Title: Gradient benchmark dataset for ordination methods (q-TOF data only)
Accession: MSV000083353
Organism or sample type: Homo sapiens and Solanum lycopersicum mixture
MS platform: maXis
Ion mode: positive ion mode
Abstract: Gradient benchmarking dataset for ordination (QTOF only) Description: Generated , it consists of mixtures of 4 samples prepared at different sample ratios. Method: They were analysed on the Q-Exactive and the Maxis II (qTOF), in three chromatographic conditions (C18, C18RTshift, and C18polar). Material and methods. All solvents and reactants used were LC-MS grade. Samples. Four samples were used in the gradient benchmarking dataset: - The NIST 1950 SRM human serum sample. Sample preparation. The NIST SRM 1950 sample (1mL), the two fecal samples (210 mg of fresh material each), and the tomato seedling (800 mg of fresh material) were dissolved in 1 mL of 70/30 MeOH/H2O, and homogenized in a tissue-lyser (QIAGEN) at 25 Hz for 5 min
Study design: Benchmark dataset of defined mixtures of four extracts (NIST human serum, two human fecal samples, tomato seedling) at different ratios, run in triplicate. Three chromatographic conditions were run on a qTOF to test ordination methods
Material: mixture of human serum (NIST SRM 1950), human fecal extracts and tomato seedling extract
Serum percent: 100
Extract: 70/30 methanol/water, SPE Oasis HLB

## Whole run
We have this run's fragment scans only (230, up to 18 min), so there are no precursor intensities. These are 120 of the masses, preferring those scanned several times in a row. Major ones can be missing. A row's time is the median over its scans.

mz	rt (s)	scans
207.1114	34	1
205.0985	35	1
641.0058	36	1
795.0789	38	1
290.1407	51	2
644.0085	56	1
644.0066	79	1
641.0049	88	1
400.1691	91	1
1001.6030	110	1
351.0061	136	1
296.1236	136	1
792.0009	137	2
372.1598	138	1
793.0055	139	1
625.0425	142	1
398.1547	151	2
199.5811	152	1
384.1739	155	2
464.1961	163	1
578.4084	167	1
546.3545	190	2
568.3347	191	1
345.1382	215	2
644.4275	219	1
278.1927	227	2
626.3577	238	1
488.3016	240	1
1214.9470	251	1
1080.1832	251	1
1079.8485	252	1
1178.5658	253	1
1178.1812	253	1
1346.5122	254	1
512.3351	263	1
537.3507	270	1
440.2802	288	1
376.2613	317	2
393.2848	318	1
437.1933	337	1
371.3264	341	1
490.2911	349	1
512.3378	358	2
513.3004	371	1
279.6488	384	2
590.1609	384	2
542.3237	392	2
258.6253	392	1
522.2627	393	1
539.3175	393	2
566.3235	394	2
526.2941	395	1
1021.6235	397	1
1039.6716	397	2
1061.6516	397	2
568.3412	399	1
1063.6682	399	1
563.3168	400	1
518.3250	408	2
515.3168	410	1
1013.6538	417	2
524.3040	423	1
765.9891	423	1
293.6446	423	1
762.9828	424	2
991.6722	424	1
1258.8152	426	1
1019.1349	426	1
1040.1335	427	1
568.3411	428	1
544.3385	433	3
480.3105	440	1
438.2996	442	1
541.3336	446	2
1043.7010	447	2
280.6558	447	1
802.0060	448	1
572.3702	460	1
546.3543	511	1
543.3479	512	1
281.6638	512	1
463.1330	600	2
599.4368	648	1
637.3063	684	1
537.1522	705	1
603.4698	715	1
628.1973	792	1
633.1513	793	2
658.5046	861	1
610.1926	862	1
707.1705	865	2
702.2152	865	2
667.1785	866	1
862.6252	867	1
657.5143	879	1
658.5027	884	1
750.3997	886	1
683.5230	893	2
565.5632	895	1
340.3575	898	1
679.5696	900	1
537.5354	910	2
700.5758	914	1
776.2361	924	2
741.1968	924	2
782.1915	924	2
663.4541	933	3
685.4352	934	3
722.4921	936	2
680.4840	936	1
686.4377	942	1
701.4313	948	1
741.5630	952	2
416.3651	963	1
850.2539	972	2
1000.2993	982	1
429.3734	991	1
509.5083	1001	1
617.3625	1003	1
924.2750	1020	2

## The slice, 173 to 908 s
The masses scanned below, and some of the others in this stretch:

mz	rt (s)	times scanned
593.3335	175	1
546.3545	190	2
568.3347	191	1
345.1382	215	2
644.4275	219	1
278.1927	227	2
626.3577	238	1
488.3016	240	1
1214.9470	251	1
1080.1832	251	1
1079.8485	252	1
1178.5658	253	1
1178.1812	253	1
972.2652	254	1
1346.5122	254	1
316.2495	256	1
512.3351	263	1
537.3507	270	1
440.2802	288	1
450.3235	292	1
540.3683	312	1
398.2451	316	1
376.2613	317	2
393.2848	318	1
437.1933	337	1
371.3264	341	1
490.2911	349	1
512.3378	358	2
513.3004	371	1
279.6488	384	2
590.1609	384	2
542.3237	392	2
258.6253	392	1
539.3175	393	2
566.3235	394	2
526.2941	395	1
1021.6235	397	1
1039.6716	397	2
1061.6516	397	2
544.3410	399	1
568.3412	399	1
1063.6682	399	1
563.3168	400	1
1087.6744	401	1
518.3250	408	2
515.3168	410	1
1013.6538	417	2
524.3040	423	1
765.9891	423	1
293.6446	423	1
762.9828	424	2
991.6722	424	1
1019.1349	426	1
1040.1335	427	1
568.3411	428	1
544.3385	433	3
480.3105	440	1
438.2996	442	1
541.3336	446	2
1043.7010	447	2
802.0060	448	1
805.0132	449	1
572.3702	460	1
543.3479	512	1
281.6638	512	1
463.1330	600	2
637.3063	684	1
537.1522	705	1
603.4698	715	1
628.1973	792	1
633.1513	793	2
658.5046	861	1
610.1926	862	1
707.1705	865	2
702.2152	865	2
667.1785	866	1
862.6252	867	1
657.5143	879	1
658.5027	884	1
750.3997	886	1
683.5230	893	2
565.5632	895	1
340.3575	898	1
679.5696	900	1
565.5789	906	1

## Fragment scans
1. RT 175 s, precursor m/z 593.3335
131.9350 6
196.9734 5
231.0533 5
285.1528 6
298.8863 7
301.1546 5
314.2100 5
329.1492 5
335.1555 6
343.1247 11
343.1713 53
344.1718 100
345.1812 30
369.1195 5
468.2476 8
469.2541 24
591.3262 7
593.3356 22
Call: Likely formula C33H44N4O6 ([M+H]+, ion C33H45N4O6+). Confidence 0.71. Likely class: Tetrapyrroles and derivatives.
Assigned peaks: m/z 593.3356 precursor; m/z 468.2476 C26H34N3O5+; m/z 369.1195 C18H17N4O5+; m/z 345.1812 C19H25N2O4+; m/z 344.1718 C19H24N2O4+•; m/z 343.1713 C24H23O2+; m/z 329.1492 C18H21N2O4+; m/z 301.1546 C17H21N2O3+
Candidates for C33H44N4O6 [M+H]+, with the chance of each: CCC1=C(C)C(Cc2[nH]c(C=C3N=C(CC4NC(=O)C(C)C4CC)C(C)=C3CCC(=O)O)c(CCC(=O)O)c2C)NC1=O (in silico) (16%); none of these (84%)

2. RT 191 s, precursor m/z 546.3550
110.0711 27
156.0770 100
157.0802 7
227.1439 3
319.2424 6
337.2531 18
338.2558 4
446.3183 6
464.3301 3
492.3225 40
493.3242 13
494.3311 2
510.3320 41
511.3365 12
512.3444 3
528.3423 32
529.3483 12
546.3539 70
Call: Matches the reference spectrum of His-CA. Formula C30H47N3O6, ion [M+H]+, structure CC(CCC(=O)NC(Cc1c[nH]cn1)C(=O)O)C1CCC2C3C(O)CC4CC(O)CCC4(C)C3CC(O)C12C.
Assigned peaks: m/z 546.3539 precursor; m/z 528.3423 C30H46N3O5+ (loss of H2O); m/z 510.3320 C30H44N3O4+ (loss of 2 H2O); m/z 492.3225 C30H42N3O3+ (loss of 3 H2O); m/z 464.3301 C29H42N3O2+; m/z 446.3183 C29H40N3O+; m/z 337.2531 C24H33O+; m/z 319.2424 C24H31+; m/z 227.1439 C16H19O+; m/z 156.0770 C6H10N3O2+; m/z 110.0711 C5H8N3+ histidine immonium

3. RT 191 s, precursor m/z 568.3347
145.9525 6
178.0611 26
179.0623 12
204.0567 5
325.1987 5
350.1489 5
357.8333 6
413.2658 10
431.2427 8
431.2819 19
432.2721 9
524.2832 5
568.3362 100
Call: Elutes with scan 2, and the two masses fit one molecule, C30H47N3O6, as [M+H]+ there and [M+Na]+ here. The ion is then C30H47N3NaO6+.
Assigned peaks: m/z 568.3362 precursor; m/z 524.2832 C28H41N2NaO6+•; m/z 325.1987 C16H30NaO5+; m/z 178.0611 C8H8N3O2+

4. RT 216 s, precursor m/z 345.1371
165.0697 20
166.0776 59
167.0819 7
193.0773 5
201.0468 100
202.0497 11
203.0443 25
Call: Likely De(carboxymethoxy) cetirizine acetic acid, O=C(O)CN1CCN(C(c2ccccc2)c2ccc(Cl)cc2)CC1 (C19H21ClN2O2, [M+H]+). Confidence 0.78. Likely class: Benzene and substituted derivatives.
Assigned peaks: m/z 201.0468 C13H10Cl+; m/z 193.0773 C12H14Cl+; m/z 166.0776 C13H10+•; m/z 165.0697 C13H9+
Candidates for C19H21ClN2O2 [M+H]+, with the chance of each: De(carboxymethoxy) cetirizine acetic acid, O=C(O)CN1CCN(C(c2ccccc2)c2ccc(Cl)cc2)CC1 (78%); none of these (22%)

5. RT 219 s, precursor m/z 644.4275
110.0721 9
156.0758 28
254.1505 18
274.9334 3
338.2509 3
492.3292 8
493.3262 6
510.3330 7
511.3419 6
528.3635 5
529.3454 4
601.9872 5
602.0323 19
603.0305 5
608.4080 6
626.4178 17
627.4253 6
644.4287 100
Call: Ion formula probably C36H58N3O7+. Confidence 0.54.
Assigned peaks: m/z 644.4287 precursor; m/z 627.4253 C36H57N3O6+•; m/z 626.4178 C36H56N3O6+ (loss of H2O); m/z 608.4080 C36H54N3O5+ (loss of 2 H2O); m/z 529.3454 C34H45N2O3+; m/z 528.3635 C27H50N3O7+; m/z 511.3419 C32H47O5+; m/z 510.3330 C30H44N3O4+; m/z 493.3262 C27H45N2O6+; m/z 492.3292 C28H46NO6+; m/z 254.1505 C12H20N3O3+; m/z 110.0721 C5H8N3+

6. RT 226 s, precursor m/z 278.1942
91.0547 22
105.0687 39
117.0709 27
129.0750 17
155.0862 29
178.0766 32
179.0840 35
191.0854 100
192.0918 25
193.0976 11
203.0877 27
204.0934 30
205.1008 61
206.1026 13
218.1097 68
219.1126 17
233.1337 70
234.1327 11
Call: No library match. Formula: undetermined. Fragments with one fitting formula: 117.0709 C9H9+, 91.0547 C7H7+. Often a marker: 91.0547 (benzyl or tropylium); isomers are possible.

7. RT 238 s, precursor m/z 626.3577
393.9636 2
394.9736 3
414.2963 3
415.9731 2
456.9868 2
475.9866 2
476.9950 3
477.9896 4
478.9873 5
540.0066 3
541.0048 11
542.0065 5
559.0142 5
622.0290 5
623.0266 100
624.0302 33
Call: Composition C32H52NO11+; not identified further. Some main peaks are unassigned, so the spectrum may be mixed.

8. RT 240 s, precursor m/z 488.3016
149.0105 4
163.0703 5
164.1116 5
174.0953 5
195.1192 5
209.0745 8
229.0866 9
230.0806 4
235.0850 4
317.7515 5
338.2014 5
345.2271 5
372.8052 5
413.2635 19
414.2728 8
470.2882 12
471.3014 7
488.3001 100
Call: Ion formula probably C26H43NNaO6+.

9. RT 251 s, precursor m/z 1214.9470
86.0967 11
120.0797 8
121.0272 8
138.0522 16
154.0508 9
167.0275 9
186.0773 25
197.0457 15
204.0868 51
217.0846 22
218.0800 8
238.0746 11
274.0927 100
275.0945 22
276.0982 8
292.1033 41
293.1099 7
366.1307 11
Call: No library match. Formula: undetermined. Fragments with one fitting formula: 154.0508 C7H8NO3+, 86.0967 C5H12N+.

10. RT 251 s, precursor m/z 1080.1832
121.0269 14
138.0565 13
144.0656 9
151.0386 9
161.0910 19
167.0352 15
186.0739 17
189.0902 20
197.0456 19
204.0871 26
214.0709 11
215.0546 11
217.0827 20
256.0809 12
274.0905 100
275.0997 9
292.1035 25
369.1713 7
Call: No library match. Formula: undetermined. Fragments with one fitting formula: 144.0656 C6H10NO3+.

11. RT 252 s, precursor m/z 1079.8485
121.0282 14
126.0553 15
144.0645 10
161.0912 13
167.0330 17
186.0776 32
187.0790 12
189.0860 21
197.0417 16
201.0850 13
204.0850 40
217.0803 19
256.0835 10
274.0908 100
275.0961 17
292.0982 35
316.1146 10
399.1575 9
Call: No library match. Formula: undetermined. Fragments with one fitting formula: 161.0912 C6H13N2O3+, 126.0553 C6H8NO2+.

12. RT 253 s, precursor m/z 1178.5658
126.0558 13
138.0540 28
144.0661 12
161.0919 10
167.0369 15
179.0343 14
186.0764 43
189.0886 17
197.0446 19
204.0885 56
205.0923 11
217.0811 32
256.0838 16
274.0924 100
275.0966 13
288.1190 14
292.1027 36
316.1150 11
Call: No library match. Formula: undetermined. Fragments with one fitting formula: 161.0919 C6H13N2O3+, 144.0661 C6H10NO3+, 126.0558 C6H8NO2+.

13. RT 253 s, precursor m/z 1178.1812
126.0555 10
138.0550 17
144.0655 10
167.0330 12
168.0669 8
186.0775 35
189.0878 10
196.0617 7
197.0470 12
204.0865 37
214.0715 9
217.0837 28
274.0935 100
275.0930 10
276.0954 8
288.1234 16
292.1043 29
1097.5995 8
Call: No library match. Formula: undetermined. Fragments with one fitting formula: 144.0655 C6H10NO3+, 126.0555 C6H8NO2+.

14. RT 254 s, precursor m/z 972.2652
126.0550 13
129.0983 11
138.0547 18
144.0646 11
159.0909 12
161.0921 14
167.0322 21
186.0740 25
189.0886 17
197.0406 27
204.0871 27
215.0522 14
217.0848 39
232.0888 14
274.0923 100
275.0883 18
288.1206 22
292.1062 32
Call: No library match. Formula: undetermined. Fragments with one fitting formula: 161.0921 C6H13N2O3+, 159.0909 C10H11N2+.

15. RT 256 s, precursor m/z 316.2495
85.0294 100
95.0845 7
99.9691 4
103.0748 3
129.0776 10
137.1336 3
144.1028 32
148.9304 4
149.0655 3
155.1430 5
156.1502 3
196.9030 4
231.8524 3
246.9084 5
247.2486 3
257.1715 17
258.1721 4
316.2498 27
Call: Composition C17H34NO4+; not identified further. A better scan would help confirm this. Confidence 0.98.
Assigned peaks: m/z 316.2498 precursor; m/z 155.1430 C10H19O+; m/z 144.1028 C7H14NO2+; m/z 85.0294 C4H5O2+

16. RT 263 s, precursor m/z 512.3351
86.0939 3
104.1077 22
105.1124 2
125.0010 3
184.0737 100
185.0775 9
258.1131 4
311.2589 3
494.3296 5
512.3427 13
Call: Tentatively the lipid LPC 16:0;O (C24H50NO8P, [M+H]+). A better scan would help confirm this. Confidence 0.78.
Assigned peaks: m/z 184.0737 C5H15NO4P+; m/z 104.1077 C5H14NO+

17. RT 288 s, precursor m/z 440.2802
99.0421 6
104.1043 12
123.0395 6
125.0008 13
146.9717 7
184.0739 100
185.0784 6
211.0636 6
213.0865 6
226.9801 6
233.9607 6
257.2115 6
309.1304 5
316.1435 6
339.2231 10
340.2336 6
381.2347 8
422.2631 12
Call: Likely the lipid LPC 12:0 (C20H42NO7P, [M+H]+). A better scan would help confirm this. Confidence 0.89.
Assigned peaks: m/z 257.2115 C15H29O3+; m/z 184.0739 C5H15NO4P+; m/z 125.0008 C2H6O4P+

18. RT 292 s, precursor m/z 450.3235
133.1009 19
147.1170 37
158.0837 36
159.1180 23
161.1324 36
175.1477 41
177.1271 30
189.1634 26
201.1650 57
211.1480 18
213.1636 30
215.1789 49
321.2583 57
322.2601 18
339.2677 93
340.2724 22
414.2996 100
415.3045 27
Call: Tentatively Glycoursodeoxycholic acid, CC(CCC(=O)NCC(=O)O)C1CCC2C3C(O)CC4CC(O)CCC4(C)C3CCC12C (C26H43NO5, [M+H]+). Confidence 0.67. Likely class: Steroids and steroid derivatives.
Assigned peaks: m/z 414.2996 C26H40NO3+ (loss of 2 H2O); m/z 339.2677 C24H35O+; m/z 321.2583 C24H33+; m/z 215.1789 C16H23+; m/z 213.1636 C16H21+; m/z 211.1480 C16H19+; m/z 201.1650 C15H21+; m/z 189.1634 C14H21+; m/z 177.1271 C12H17O+; m/z 175.1477 C13H19+; m/z 161.1324 C12H17+; m/z 147.1170 C11H15+; m/z 133.1009 C10H13+
Candidates for C26H43NO5 [M+H]+, with the chance of each: Glycoursodeoxycholic acid, CC(CCC(=O)NCC(=O)O)C1CCC2C3C(O)CC4CC(O)CCC4(C)C3CCC12C (67%); glycodeoxycholic acid, CC(CCC(=O)NCC(=O)O)C1CCC2C3CCC4CC(O)CCC4(C)C3CC(O)C12C (3%); none of these (30%)

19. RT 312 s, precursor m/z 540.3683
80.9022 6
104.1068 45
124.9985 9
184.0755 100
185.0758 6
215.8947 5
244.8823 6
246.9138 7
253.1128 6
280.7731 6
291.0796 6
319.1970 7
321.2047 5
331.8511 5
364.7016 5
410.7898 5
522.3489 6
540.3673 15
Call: Composition C26H55NO8P+; not identified further. A better scan would help confirm this. Confidence 0.92.
Assigned peaks: m/z 540.3673 precursor; m/z 184.0755 C12H10NO+; m/z 104.1068 C5H14NO+

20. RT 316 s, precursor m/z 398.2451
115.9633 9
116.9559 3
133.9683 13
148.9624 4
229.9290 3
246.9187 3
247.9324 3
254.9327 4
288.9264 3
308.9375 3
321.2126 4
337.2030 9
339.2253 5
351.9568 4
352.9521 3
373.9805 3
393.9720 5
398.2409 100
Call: Ion formula probably C21H33N3NaO3+. Another ion of the same compound would help confirm this.

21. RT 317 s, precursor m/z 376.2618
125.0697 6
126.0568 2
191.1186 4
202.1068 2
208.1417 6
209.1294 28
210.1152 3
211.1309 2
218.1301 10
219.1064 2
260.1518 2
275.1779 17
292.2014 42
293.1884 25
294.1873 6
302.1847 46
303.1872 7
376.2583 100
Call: Tentatively CC(C)(C)C(=O)Nc1cc(NC(=O)C(C)(C)C)cc(NC(=O)C(C)(C)C)c1 or a related isomer (C21H33N3O3, [M+H]+). Confidence 0.52. Likely class: Benzene and substituted derivatives.
Assigned peaks: m/z 376.2583 precursor; m/z 302.1847 C17H24N3O2+ (loss of C4H10O); m/z 292.2014 C16H26N3O2+ (loss of C5H8O); m/z 209.1294 C11H17N2O2+; m/z 191.1186 C11H15N2O+
Candidates for C21H33N3O3 [M+H]+, with the chance of each: CC(C)(C)C(=O)Nc1cc(NC(=O)C(C)(C)C)cc(NC(=O)C(C)(C)C)c1 (40%); none of these (60%)

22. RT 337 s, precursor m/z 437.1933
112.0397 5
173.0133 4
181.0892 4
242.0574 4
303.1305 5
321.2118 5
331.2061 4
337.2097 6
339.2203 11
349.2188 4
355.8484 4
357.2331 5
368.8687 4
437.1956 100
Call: Ion formula probably C24H30NaO6+. A better scan would help confirm this.

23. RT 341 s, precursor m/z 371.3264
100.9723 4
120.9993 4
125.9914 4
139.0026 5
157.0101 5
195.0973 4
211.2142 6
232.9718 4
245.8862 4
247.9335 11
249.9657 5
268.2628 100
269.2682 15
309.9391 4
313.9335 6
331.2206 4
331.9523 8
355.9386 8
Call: Ion formula probably C21H43N2O3+. A better scan would help confirm this. Confidence 0.86.
Assigned peaks: m/z 268.2628 C17H34NO+

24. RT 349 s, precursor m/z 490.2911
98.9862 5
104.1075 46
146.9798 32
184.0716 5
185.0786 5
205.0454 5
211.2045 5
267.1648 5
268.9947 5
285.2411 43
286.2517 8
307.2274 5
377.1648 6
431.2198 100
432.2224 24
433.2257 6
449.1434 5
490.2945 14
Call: Tentatively the lipid LPC 14:0 (C22H46NO7P, [M+Na]+).

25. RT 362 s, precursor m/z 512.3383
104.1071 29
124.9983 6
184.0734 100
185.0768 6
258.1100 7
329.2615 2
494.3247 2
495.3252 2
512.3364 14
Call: Tentatively the lipid LPC 16:0;O (C24H50NO8P, [M+H]+). Confidence 0.97.
Assigned peaks: m/z 512.3364 precursor; m/z 258.1100 C8H21NO6P+; m/z 184.0734 C5H15NO4P+; m/z 104.1071 C5H14NO+

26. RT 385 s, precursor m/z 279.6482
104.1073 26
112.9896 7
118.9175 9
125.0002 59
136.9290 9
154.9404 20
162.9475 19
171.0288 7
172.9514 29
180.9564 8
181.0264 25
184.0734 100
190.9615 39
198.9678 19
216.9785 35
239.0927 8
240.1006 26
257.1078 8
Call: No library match. Formula: undetermined.

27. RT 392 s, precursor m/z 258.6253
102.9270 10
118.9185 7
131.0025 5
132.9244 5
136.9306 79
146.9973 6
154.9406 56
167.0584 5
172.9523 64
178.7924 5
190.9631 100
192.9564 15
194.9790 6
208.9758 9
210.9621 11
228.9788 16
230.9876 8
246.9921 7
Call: Likely inorganic or metal-containing ion. Confidence 0.80.

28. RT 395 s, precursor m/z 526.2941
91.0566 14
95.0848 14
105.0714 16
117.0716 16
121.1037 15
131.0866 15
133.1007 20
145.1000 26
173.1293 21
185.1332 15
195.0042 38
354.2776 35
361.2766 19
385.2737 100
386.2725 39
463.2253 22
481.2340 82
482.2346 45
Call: Ion formula probably C27H45NO7P+. Confidence 0.84. Likely class: Glycerophospholipids.
Assigned peaks: m/z 481.2340 C25H38O7P+ (loss of C2H7N); m/z 463.2253 C25H36O6P+; m/z 385.2737 C25H37O3+; m/z 361.2766 C26H35N+•; m/z 195.0042 C5H8O6P+; m/z 185.1332 C14H17+; m/z 133.1007 C10H13+; m/z 95.0848 C7H11+

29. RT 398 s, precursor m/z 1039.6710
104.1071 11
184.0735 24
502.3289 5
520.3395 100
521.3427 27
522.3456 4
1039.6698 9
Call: Ion formula probably C52H101N2O14P2+. Some main peaks are unassigned, so the spectrum may be mixed.

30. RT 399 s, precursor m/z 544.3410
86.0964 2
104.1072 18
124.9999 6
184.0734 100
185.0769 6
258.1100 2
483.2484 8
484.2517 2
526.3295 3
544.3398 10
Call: Level 3: LPC 20:4 | C28H50NO7P | [M+H]+. Double-bond position and branching are not determined.
Assigned peaks: m/z 544.3398 precursor; m/z 184.0734 C5H15NO4P+; m/z 124.9999 C2H6O4P+; m/z 104.1072 C5H14NO+

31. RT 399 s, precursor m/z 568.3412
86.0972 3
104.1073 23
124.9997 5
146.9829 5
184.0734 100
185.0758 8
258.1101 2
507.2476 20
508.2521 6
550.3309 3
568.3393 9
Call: Tentatively the lipid LPC 22:6 (C30H50NO7P, [M+H]+). Confidence 0.63.
Assigned peaks: m/z 568.3393 precursor; m/z 184.0734 C5H15NO4P+; m/z 124.9997 C2H6O4P+; m/z 104.1073 C5H14NO+

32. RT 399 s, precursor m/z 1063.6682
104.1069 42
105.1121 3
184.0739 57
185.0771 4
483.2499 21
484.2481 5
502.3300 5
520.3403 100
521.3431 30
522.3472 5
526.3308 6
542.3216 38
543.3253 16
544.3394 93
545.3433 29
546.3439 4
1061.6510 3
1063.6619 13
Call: Ion formula probably C52H100N2NaO14P2+. The selected precursor is its M+2 isotope peak.

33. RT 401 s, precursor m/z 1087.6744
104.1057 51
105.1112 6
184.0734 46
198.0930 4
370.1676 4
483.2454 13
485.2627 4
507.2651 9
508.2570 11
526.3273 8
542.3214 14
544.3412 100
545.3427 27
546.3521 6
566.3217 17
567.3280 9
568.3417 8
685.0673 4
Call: Elutes with scan 30, and the two masses fit one molecule, C28H50NO7P, as [M+H]+ there and [2M+H]+ here. The ion is then C56H101N2O14P2+.

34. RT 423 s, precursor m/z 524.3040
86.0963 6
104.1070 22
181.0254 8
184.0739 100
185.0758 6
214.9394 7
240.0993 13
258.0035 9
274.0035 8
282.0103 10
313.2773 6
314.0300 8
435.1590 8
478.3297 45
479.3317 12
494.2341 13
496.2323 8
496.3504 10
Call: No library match. Formula: undetermined. Fragments with one fitting formula: 104.1070 C5H14NO+, 86.0963 C5H12N+. Often a marker: 104.1070 (choline); isomers are possible.

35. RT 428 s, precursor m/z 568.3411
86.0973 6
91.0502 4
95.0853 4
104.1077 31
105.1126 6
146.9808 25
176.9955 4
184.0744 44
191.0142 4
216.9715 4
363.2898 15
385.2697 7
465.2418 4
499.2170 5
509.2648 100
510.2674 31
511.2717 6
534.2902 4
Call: Likely formula C28H52NO7P ([M+Na]+, ion C28H52NNaO7P+). Confidence 0.74.
Assigned peaks: m/z 509.2648 C25H43NaO7P+ (loss of C3H9N); m/z 363.2898 C23H39O3+; m/z 104.1077 C5H14NO+; m/z 86.0973 C5H12N+

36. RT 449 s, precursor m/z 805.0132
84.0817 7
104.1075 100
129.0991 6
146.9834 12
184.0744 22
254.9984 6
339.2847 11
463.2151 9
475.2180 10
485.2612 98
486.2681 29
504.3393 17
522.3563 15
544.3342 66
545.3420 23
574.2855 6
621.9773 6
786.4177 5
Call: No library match. Formula: undetermined. Fragments with one fitting formula: 104.1075 C5H14NO+, 84.0817 C5H10N+. Often a marker: 104.1075 (choline); isomers are possible.

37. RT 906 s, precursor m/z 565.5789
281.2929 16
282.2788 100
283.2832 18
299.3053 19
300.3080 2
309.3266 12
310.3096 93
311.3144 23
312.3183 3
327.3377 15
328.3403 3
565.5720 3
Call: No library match. Candidate ion formulas, none certain: C35H73N4O+ 0.21.

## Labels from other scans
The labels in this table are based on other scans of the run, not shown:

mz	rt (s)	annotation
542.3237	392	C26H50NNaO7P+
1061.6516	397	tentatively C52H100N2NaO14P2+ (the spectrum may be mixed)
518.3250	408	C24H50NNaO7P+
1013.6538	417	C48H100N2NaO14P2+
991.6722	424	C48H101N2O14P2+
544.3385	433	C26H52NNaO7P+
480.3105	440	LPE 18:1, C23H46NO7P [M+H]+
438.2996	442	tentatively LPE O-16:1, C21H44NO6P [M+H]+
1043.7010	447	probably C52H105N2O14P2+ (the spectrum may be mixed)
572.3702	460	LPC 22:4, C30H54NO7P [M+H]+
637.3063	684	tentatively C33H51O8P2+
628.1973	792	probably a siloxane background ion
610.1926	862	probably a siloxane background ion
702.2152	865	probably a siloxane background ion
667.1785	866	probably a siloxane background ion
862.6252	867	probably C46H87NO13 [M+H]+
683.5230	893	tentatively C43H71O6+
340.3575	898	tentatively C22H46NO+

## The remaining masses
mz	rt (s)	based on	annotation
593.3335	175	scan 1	probably C33H44N4O6 [M+H]+
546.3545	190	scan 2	putatively His-CA, C30H47N3O6 [M+H]+
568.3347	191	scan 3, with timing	probably [M+Na]+ of the molecule that gives 546.3545 (putatively His-CA)
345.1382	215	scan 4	likely De(carboxymethoxy) cetirizine acetic acid, C19H21ClN2O2 [M+H]+
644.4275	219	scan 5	tentatively C36H58N3O7+
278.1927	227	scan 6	unknown
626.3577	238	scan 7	probably C32H52NO11+ (the spectrum may be mixed)
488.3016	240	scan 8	tentatively C26H43NNaO6+
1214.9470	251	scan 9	unknown
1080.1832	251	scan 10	unknown
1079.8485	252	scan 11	unknown
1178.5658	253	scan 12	unknown
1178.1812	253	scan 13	unknown
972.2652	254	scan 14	unknown
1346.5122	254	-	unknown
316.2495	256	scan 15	probably C17H34NO4+
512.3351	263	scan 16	tentatively LPC 16:0;O, C24H50NO8P [M+H]+
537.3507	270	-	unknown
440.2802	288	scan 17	likely LPC 12:0, C20H42NO7P [M+H]+, often an added standard
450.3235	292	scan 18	tentatively Glycoursodeoxycholic acid, C26H43NO5 [M+H]+
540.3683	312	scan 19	probably C26H55NO8P+
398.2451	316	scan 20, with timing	probably [M+Na]+ of the molecule that gives 376.2613 (C21H33N3O3), usually a lab contaminant
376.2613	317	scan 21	tentatively CC(C)(C)C(=O)Nc1cc(NC(=O)C(C)(C)C)cc(NC(=O)C(C)(C)C)c1 or an isomer, C21H33N3O3 [M+H]+, usually a lab contaminant
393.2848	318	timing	probably [M+NH4]+ of the molecule that gives 376.2613 (C21H33N3O3), usually a lab contaminant
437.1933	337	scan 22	tentatively C24H30NaO6+
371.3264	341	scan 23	tentatively C21H43N2O3+
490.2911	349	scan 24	tentatively LPC 14:0, C22H46NO7P [M+Na]+
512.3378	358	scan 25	tentatively LPC 16:0;O, C24H50NO8P [M+H]+
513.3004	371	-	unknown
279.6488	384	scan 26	unknown
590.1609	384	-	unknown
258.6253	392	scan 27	probably an inorganic or metal-containing ion
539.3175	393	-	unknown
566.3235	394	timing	probably [M+Na]+ of the molecule that gives 544.3410 (LPC 20:4)
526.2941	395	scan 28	tentatively C27H45NO7P+
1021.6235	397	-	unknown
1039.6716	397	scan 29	tentatively C52H101N2O14P2+ (the spectrum may be mixed)
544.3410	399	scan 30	LPC 20:4, C28H50NO7P [M+H]+
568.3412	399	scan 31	tentatively LPC 22:6, C30H50NO7P [M+H]+
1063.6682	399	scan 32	perhaps an isotope peak of C52H100N2NaO14P2+
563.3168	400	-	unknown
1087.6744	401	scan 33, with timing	probably [2M+H]+ of the molecule that gives 544.3410 (LPC 20:4)
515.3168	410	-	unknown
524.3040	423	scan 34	unknown
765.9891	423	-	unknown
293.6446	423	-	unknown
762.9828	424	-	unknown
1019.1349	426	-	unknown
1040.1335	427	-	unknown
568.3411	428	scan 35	probably C28H52NO7P [M+Na]+
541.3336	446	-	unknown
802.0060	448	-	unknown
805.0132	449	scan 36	unknown
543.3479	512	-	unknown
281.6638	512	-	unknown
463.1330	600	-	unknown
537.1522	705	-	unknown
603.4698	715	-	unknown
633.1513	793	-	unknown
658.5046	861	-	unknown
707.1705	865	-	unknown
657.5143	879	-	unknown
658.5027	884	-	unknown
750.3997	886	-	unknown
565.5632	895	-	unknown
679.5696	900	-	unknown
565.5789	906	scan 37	unknown

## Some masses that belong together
- At 190 s, 2 masses probably come from one molecule, putatively His-CA (C30H47N3O6): 546.3545 [M+H]+ and 568.3347 [M+Na]+.
- At 317 s, 3 masses probably come from one molecule, tentatively CC(C)(C)C(=O)Nc1cc(NC(=O)C(C)(C)C)cc(NC(=O)C(C)(C)C)c1 or an isomer (C21H33N3O3), usually a lab contaminant: 376.2613 [M+H]+, 398.2451 [M+Na]+ and 393.2848 [M+NH4]+.
- At 399 s, 3 masses probably come from one molecule, LPC 20:4 (C28H50NO7P): 544.3410 [M+H]+, 566.3235 [M+Na]+ and 1087.6744 [2M+H]+.